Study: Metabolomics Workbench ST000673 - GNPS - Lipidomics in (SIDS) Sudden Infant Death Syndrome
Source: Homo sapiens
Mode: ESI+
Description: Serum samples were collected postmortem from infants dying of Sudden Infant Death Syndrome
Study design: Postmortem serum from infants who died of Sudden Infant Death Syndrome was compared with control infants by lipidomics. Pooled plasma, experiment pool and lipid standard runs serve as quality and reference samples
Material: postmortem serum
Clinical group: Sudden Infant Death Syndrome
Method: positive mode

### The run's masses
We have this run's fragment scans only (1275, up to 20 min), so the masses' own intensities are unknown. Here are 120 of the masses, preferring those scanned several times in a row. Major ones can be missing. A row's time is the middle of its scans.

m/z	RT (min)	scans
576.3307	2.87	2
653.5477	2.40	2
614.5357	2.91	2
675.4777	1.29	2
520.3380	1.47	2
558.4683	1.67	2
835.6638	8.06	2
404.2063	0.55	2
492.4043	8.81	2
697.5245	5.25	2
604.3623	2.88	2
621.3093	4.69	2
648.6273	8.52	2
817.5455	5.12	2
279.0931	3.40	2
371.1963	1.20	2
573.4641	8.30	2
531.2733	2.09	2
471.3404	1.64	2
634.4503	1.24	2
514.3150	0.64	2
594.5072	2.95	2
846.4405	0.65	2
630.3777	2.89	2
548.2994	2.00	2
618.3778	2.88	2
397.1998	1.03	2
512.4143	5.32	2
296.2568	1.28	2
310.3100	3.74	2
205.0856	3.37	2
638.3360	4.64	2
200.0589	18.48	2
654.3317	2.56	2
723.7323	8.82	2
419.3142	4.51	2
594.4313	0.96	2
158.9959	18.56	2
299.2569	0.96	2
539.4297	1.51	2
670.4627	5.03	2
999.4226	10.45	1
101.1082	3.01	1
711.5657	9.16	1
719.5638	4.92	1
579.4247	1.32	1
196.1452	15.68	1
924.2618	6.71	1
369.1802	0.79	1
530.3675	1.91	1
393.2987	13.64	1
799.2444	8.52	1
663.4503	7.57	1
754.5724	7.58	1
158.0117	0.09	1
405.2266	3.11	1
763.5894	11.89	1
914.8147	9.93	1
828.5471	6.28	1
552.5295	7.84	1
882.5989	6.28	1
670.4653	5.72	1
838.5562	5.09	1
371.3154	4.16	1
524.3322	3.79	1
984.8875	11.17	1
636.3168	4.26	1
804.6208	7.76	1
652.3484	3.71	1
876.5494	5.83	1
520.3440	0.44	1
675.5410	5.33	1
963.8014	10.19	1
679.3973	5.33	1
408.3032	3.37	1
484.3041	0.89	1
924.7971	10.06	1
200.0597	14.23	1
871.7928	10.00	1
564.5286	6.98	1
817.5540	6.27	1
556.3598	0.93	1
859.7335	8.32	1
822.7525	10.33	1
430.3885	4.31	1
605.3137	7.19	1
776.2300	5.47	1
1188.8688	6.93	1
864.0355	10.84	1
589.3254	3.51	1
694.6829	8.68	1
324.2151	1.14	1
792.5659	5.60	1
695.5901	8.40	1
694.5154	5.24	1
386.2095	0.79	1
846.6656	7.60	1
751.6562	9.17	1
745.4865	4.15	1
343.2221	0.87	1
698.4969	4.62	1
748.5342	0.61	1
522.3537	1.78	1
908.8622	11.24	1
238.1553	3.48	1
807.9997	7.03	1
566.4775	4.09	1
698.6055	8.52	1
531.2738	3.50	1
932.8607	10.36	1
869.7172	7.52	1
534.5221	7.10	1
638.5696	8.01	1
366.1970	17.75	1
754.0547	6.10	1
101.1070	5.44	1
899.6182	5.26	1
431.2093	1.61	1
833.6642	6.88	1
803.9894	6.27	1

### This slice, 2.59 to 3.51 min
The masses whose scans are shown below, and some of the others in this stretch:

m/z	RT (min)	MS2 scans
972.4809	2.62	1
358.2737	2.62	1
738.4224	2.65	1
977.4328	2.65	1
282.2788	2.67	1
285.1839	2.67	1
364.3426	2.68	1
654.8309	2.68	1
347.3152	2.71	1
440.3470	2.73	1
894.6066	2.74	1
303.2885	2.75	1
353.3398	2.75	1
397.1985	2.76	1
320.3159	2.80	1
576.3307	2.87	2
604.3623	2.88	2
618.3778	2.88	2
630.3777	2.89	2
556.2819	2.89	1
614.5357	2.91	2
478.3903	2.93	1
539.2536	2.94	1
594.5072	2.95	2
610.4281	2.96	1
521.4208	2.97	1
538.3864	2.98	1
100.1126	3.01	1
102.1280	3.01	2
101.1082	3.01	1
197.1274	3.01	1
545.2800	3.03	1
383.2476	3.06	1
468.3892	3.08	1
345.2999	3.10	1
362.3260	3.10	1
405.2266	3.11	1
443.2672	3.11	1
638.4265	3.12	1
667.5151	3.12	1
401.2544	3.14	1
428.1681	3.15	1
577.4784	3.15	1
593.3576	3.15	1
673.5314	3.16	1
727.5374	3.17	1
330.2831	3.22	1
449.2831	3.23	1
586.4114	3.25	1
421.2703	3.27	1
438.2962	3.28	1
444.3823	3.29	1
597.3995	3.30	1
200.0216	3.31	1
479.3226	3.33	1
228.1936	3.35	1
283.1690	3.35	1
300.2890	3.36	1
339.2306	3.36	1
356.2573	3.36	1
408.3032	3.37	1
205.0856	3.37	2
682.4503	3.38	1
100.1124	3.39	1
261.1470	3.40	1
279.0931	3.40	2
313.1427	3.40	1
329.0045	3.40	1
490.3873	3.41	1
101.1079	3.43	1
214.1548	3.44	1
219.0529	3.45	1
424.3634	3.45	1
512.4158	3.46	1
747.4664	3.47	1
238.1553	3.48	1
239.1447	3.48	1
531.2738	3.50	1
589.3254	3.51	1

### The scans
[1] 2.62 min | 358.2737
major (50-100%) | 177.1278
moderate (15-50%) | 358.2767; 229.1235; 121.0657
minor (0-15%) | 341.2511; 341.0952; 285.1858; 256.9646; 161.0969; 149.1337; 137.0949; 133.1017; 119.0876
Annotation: Likely 2,2`-Methylenebis(6-tert-butyl-p-cresol), Cc1cc(Cc2cc(C)cc(C(C)(C)C)c2O)c(O)c(C(C)(C)C)c1 (C23H32O2, [M+NH4]+). Class: Benzene and substituted derivatives.
Structure candidates for C23H32O2 [M+NH4]+, most likely first:
  0.77 2,2`-Methylenebis(6-tert-butyl-p-cresol), Cc1cc(Cc2cc(C)cc(C(C)(C)C)c2O)c(O)c(C(C)(C)C)c1
  0.23 other
Assigned peaks:
  121.0657 C8H9O+
  177.1278 C12H17O+ (piece *Cc1cc(C)cc(C(C)(C)C)c1O)
  229.1235 C15H17O2+
  285.1858 C19H25O2+ (piece *c1cc(C)cc(Cc2cc(C)cc(C(C)(C)C)c2O)c1O)
  358.2767 C23H36NO2+ precursor

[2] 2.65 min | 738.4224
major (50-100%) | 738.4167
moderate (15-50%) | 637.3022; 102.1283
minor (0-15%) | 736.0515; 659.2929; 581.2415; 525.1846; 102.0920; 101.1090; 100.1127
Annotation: Fragments with one fitting formula: 102.1283 C6H16N+, 102.0920 C5H12NO+, 100.1127 C6H14N+. Ranked ion formulas (unconfirmed): C35H64NO15+ 0.14.

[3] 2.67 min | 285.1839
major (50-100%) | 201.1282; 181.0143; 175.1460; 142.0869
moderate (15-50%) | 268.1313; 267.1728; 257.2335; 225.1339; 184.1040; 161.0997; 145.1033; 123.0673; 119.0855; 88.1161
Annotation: Neutral losses: H2O to 267.1728. Fragments with one fitting formula: 119.0855 C9H11+.

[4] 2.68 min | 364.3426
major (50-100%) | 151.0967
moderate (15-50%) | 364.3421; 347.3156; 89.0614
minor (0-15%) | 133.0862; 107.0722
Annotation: [M+NH4]+ of C20H42O4; probably 2-[2-(2-tetradecoxyethoxy)ethoxy]ethanol, CCCCCCCCCCCCCCOCCOCCOCCO or a near isomer. Class: Organooxygen compounds.
Assigned peaks:
  151.0967 C6H15O4+
  347.3156 C20H43O4+
  364.3421 C20H46NO4+ precursor

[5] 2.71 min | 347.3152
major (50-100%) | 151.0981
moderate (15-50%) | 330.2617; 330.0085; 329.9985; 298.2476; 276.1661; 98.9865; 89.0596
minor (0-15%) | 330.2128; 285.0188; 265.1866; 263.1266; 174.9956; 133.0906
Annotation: Elutes with scan 4, and the two masses fit one molecule, C20H42O4, as [M+NH4]+ there and [M+H]+ here. So this ion is probably C20H43O4+.

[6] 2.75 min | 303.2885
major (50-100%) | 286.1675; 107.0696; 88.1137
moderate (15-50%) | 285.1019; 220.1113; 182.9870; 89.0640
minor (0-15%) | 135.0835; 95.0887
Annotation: The ion is C18H39O3+. Another ion of the same compound would help confirm this.

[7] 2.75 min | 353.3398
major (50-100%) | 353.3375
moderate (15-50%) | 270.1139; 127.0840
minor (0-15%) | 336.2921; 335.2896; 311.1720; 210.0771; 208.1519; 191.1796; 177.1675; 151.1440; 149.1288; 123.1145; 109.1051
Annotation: Best ion formula, uncertain: C23H45O2+. Another ion of the same compound would help confirm this.

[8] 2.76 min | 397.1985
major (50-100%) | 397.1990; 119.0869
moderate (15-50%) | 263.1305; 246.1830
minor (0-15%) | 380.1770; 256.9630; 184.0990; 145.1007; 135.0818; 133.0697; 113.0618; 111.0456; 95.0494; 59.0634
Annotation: Best ion formula, uncertain: C24H29O5+. This scan alone may not settle the call.

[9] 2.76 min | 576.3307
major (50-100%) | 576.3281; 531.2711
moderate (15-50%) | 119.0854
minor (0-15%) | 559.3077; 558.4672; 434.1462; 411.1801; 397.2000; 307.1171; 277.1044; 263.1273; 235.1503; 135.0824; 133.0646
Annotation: Fragments with one fitting formula: 119.0854 C9H11+. Ranked ion formulas (unconfirmed): C27H50N3O8S+ 0.10.

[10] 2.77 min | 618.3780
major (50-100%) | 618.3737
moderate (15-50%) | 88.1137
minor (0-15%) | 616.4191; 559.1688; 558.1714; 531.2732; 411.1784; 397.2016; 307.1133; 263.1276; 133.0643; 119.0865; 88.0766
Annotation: Fragments with one fitting formula: 119.0865 C9H11+, 88.0766 C4H10NO+.

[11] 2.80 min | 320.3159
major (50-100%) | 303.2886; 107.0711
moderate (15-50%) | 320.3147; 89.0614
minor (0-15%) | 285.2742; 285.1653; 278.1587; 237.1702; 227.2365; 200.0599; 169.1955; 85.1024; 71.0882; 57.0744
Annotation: [M+NH4]+ of C18H38O3; a weak lead is 2-(2-tetradecoxyethoxy)ethanol, CCCCCCCCCCCCCCOCCOCCO or something close to it.
Assigned peaks:
  107.0711 C4H11O3+
  303.2886 C18H39O3+
  320.3147 C18H42NO3+ precursor

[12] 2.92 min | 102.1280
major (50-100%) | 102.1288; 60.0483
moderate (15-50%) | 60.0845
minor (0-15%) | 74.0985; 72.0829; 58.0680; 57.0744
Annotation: Best ion formula, uncertain: C6H16N+.

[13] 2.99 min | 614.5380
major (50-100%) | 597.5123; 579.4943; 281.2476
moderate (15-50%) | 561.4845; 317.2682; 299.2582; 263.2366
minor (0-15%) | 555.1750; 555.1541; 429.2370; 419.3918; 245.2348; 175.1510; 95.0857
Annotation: Likely formula C36H68O6 ([M+NH4]+, ion C36H72NO6+).
Assigned peaks:
  263.2366 C18H31O+
  281.2476 C18H33O2+
  299.2582 C18H35O3+
  317.2682 C18H37O4+
  561.4845 C36H65O4+
  579.4943 C36H67O5+
  597.5123 C36H69O6+

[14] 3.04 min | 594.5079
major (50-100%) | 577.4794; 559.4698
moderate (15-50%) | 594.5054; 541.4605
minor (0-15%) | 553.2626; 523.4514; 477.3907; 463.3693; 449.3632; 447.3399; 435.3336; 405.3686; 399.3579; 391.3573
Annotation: Likely formula C36H64O5 ([M+NH4]+, ion C36H68NO5+).
Assigned peaks:
  391.3573 C26H47O2+
  477.3907 C30H53O4+
  523.4514 C36H59O2+
  541.4605 C36H61O3+
  559.4698 C36H63O4+
  577.4794 C36H65O5+
  594.5054 C36H68NO5+ precursor

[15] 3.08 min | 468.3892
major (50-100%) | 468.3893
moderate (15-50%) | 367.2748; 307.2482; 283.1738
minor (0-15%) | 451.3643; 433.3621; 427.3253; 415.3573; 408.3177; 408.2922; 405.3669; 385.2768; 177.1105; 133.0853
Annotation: Best ion formula, uncertain: C24H54NO7+. The call may need more than this one scan.
Assigned peaks:
  283.1738 C12H27O7+
  307.2482 C16H35O5+
  451.3643 C24H51O7+
  468.3893 C24H54NO7+ precursor

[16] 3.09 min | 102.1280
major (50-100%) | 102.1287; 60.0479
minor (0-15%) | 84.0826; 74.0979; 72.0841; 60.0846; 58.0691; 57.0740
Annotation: Best ion formula, uncertain: C6H16N+.

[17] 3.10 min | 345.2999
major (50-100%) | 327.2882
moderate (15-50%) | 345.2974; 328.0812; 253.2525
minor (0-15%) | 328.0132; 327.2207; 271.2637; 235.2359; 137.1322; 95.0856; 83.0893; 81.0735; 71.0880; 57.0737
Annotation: Tentatively the lipid MG 17:0 (C20H40O4, [M+H]+).
Assigned peaks:
  95.0856 C7H11+
  253.2525 C17H33O+
  271.2637 C17H35O2+
  327.2882 C20H39O3+
  345.2974 C20H41O4+ precursor

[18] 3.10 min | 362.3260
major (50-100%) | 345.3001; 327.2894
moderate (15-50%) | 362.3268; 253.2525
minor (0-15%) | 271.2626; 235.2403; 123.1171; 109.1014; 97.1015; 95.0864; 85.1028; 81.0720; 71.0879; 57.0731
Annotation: Elutes with scan 17, and the two masses fit one molecule, C20H40O4, as [M+H]+ there and [M+NH4]+ here. Probably MG 17:0, C20H40O4, as [M+NH4]+.
Assigned peaks:
  253.2525 C17H33O+
  271.2626 C17H35O2+
  327.2894 C20H39O3+
  345.3001 C20H41O4+
  362.3268 C20H44NO4+ precursor

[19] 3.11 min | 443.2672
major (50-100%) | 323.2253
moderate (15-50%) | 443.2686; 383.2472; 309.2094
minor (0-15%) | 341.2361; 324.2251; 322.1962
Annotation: Neutral losses: C2H4O2 to 383.2472. Ranked ion formulas (unconfirmed): C21H39N4O4S+ 0.09.

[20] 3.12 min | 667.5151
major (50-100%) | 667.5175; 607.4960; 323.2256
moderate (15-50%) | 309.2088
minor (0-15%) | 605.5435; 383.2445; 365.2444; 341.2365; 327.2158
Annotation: Neutral losses: C2H4O2 to 607.4960. Ranked ion formulas (unconfirmed): C38H72N2O5P+ 0.14.

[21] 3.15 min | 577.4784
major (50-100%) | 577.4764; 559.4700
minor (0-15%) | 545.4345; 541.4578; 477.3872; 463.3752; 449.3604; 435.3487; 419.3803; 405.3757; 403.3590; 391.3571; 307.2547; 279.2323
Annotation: Neutral losses: H2O to 559.4700, 2 H2O to 541.4578.

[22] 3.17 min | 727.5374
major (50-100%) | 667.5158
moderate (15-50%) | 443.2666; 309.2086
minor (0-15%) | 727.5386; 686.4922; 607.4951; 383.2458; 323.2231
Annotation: Neutral losses: C2H4O2 to 667.5158. Ranked ion formulas (unconfirmed): C40H76N2O7P+ 0.28.

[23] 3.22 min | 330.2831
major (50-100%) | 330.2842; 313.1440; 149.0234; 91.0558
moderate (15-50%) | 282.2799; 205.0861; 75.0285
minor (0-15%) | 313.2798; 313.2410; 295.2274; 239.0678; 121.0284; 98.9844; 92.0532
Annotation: Likely formula C19H39NOS ([M+H]+, ion C19H40NOS+). Much of the strong signal is not assigned to this ion.

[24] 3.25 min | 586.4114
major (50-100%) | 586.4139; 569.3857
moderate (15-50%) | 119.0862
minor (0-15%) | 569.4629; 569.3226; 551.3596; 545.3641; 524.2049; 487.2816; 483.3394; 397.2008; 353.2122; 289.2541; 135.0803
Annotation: Neutral losses: NH3 to 569.3857. Fragments with one fitting formula: 119.0862 C9H11+.

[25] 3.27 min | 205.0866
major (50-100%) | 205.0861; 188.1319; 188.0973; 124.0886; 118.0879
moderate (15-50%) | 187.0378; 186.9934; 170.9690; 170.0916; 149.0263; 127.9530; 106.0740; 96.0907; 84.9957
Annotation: Best ion formula, uncertain: C12H13O3+. The call may need more than this one scan.

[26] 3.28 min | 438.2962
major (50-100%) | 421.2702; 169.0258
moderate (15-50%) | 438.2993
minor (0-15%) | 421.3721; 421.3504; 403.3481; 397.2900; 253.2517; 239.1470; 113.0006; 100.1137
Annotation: Neutral losses: NH3 to 421.2702. Ranked ion formulas (unconfirmed): C21H45NO6P+ 0.77; C26H41NNaO3+ 0.11. Under C21H45NO6P+: fragments: 421.2702 C21H42O6P+, 169.0258 C4H10O5P+, 113.0006 CH6O4P+.

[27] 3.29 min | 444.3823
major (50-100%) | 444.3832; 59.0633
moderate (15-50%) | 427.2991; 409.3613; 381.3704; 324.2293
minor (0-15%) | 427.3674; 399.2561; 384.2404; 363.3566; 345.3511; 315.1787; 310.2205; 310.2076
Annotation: Not annotated.

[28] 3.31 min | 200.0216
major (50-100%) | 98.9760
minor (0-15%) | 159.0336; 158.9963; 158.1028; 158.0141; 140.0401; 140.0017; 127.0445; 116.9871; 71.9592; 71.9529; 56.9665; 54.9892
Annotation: Probably not a sample metabolite as such: calcium adduct ion, CaC6H10NO4+.

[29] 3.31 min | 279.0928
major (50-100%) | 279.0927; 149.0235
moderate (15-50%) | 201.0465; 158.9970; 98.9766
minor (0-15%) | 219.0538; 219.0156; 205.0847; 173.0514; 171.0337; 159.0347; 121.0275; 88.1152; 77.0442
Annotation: The ion is C18H16OP+.

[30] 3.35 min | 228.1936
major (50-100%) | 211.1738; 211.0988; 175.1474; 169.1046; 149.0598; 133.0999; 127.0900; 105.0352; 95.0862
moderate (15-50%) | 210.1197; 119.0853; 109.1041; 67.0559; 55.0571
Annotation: Not annotated.

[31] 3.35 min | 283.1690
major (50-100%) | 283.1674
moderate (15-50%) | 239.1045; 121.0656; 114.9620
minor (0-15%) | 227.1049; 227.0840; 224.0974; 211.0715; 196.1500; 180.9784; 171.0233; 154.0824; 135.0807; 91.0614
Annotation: Best ion formula, uncertain: C19H23O2+.

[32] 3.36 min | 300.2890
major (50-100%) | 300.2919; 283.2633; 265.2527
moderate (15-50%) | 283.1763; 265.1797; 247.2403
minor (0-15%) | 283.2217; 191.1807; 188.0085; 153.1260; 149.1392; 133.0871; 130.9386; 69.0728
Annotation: Neutral losses: NH3 to 283.2633, H2O + NH3 to 265.2527.

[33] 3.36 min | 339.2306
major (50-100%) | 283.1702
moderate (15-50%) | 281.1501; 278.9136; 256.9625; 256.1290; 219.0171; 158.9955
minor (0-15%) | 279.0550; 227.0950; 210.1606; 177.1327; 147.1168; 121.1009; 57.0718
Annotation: Best ion formula, uncertain: C23H31O2+.

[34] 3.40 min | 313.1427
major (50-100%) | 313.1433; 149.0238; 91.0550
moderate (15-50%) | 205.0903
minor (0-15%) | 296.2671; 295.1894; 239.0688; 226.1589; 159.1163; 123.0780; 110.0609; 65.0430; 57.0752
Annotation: [M+H]+ of C19H20O4; probably Benzyl butyl phthalate, CCCCOC(=O)c1ccccc1C(=O)OCc1ccccc1 or a near isomer. Class: Benzene and substituted derivatives.
Structure candidates for C19H20O4 [M+H]+, most likely first:
  0.45 Benzyl butyl phthalate, CCCCOC(=O)c1ccccc1C(=O)OCc1ccccc1
  0.55 other
Assigned peaks:
  91.0550 C7H7+
  149.0238 C8H5O3+
  313.1433 C19H21O4+ precursor

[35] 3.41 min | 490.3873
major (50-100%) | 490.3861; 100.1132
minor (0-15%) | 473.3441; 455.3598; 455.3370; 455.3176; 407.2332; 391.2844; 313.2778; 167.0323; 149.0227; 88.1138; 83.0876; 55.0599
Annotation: Likely formula C30H51NO4 ([M+H]+, ion C30H52NO4+).
Assigned peaks:
  100.1132 C6H14N+
  149.0227 C8H5O3+
  490.3861 C30H52NO4+ precursor

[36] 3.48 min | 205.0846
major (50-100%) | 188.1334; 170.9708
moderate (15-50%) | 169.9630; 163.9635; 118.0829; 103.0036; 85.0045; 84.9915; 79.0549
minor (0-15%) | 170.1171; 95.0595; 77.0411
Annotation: Fragments with one fitting formula: 103.0036 C3H3O4+, 79.0549 C6H7+.

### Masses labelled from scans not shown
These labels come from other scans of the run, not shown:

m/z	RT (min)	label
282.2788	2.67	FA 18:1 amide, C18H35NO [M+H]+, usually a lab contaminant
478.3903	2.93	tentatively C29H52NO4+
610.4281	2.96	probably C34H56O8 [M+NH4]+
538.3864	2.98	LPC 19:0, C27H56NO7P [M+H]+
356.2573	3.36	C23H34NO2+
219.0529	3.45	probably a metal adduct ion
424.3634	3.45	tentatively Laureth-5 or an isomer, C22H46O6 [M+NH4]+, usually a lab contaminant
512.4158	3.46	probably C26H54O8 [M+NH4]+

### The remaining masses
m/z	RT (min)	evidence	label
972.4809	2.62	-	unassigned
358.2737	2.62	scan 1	likely 2,2`-Methylenebis(6-tert-butyl-p-cresol), C23H32O2 [M+NH4]+, usually a lab contaminant
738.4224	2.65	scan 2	unassigned
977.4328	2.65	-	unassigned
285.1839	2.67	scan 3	unassigned
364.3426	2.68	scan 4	likely 2-[2-(2-tetradecoxyethoxy)ethoxy]ethanol or an isomer, C20H42O4 [M+NH4]+, usually a lab contaminant
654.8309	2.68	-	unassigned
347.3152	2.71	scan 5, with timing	probably [M+H]+ of the molecule that gives 364.3426 (likely 2-[2-(2-tetradecoxyethoxy)ethoxy]ethanol or an isomer), usually a lab contaminant
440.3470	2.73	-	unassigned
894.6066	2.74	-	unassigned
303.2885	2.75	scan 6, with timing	probably [M+H]+ of the molecule that gives 320.3159 (tentatively 2-(2-tetradecoxyethoxy)ethanol or an isomer), usually a lab contaminant
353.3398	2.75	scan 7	tentatively C23H45O2+
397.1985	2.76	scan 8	tentatively C24H29O5+
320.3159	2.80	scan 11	tentatively 2-(2-tetradecoxyethoxy)ethanol or an isomer, C18H38O3 [M+NH4]+, usually a lab contaminant
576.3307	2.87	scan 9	unassigned
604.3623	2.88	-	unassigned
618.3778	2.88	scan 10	unassigned
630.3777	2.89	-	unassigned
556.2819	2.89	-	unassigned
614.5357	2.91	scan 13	probably C36H68O6 [M+NH4]+
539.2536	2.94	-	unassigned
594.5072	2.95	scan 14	probably C36H64O5 [M+NH4]+
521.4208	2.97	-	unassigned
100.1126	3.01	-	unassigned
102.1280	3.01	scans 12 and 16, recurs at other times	tentatively C6H16N+ (perhaps background, or a peak's tail)
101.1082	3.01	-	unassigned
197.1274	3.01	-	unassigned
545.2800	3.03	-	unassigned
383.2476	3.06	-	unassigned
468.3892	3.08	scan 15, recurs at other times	tentatively C24H54NO7+ (perhaps background, or a peak's tail)
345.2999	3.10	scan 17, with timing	probably [M+H]+ of the molecule that gives 362.3260 (likely MG 17:0)
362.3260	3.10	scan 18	likely MG 17:0, C20H40O4 [M+NH4]+
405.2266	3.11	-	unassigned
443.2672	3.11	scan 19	unassigned
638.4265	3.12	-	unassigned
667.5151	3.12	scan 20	unassigned
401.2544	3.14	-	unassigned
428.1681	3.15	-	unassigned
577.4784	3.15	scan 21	unassigned
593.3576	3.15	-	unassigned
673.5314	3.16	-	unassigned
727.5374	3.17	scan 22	unassigned
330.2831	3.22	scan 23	probably C19H39NOS [M+H]+ (the spectrum may be mixed)
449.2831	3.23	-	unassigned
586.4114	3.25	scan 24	unassigned
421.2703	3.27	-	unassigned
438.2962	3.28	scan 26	unassigned
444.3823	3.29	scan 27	unassigned
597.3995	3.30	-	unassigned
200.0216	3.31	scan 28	probably a calcium adduct ion
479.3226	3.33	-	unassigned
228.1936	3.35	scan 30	unassigned
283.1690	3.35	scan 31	tentatively C19H23O2+
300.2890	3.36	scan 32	unassigned
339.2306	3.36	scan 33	tentatively C23H31O2+
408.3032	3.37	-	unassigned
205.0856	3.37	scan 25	tentatively C12H13O3+
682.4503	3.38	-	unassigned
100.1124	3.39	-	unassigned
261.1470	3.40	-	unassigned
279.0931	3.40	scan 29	probably C18H16OP+
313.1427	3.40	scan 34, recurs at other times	likely Benzyl butyl phthalate or an isomer, C19H20O4 [M+H]+, usually a lab contaminant (perhaps background, or a peak's tail)
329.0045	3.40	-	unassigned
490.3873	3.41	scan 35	probably C30H51NO4 [M+H]+
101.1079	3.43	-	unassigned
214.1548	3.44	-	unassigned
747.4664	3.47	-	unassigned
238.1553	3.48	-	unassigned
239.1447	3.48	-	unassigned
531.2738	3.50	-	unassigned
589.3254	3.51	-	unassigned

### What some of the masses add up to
- At 2.68 min, 2 masses probably come from one molecule, likely 2-[2-(2-tetradecoxyethoxy)ethoxy]ethanol or an isomer (C20H42O4), usually a lab contaminant: 364.3426 [M+NH4]+ and 347.3152 [M+H]+.
- At 2.80 min, 2 masses probably come from one molecule, tentatively 2-(2-tetradecoxyethoxy)ethanol or an isomer (C18H38O3), usually a lab contaminant: 320.3159 [M+NH4]+ and 303.2885 [M+H]+.
- At 3.10 min, 2 masses probably come from one molecule, likely MG 17:0 (C20H40O4): 362.3260 [M+NH4]+ and 345.2999 [M+H]+.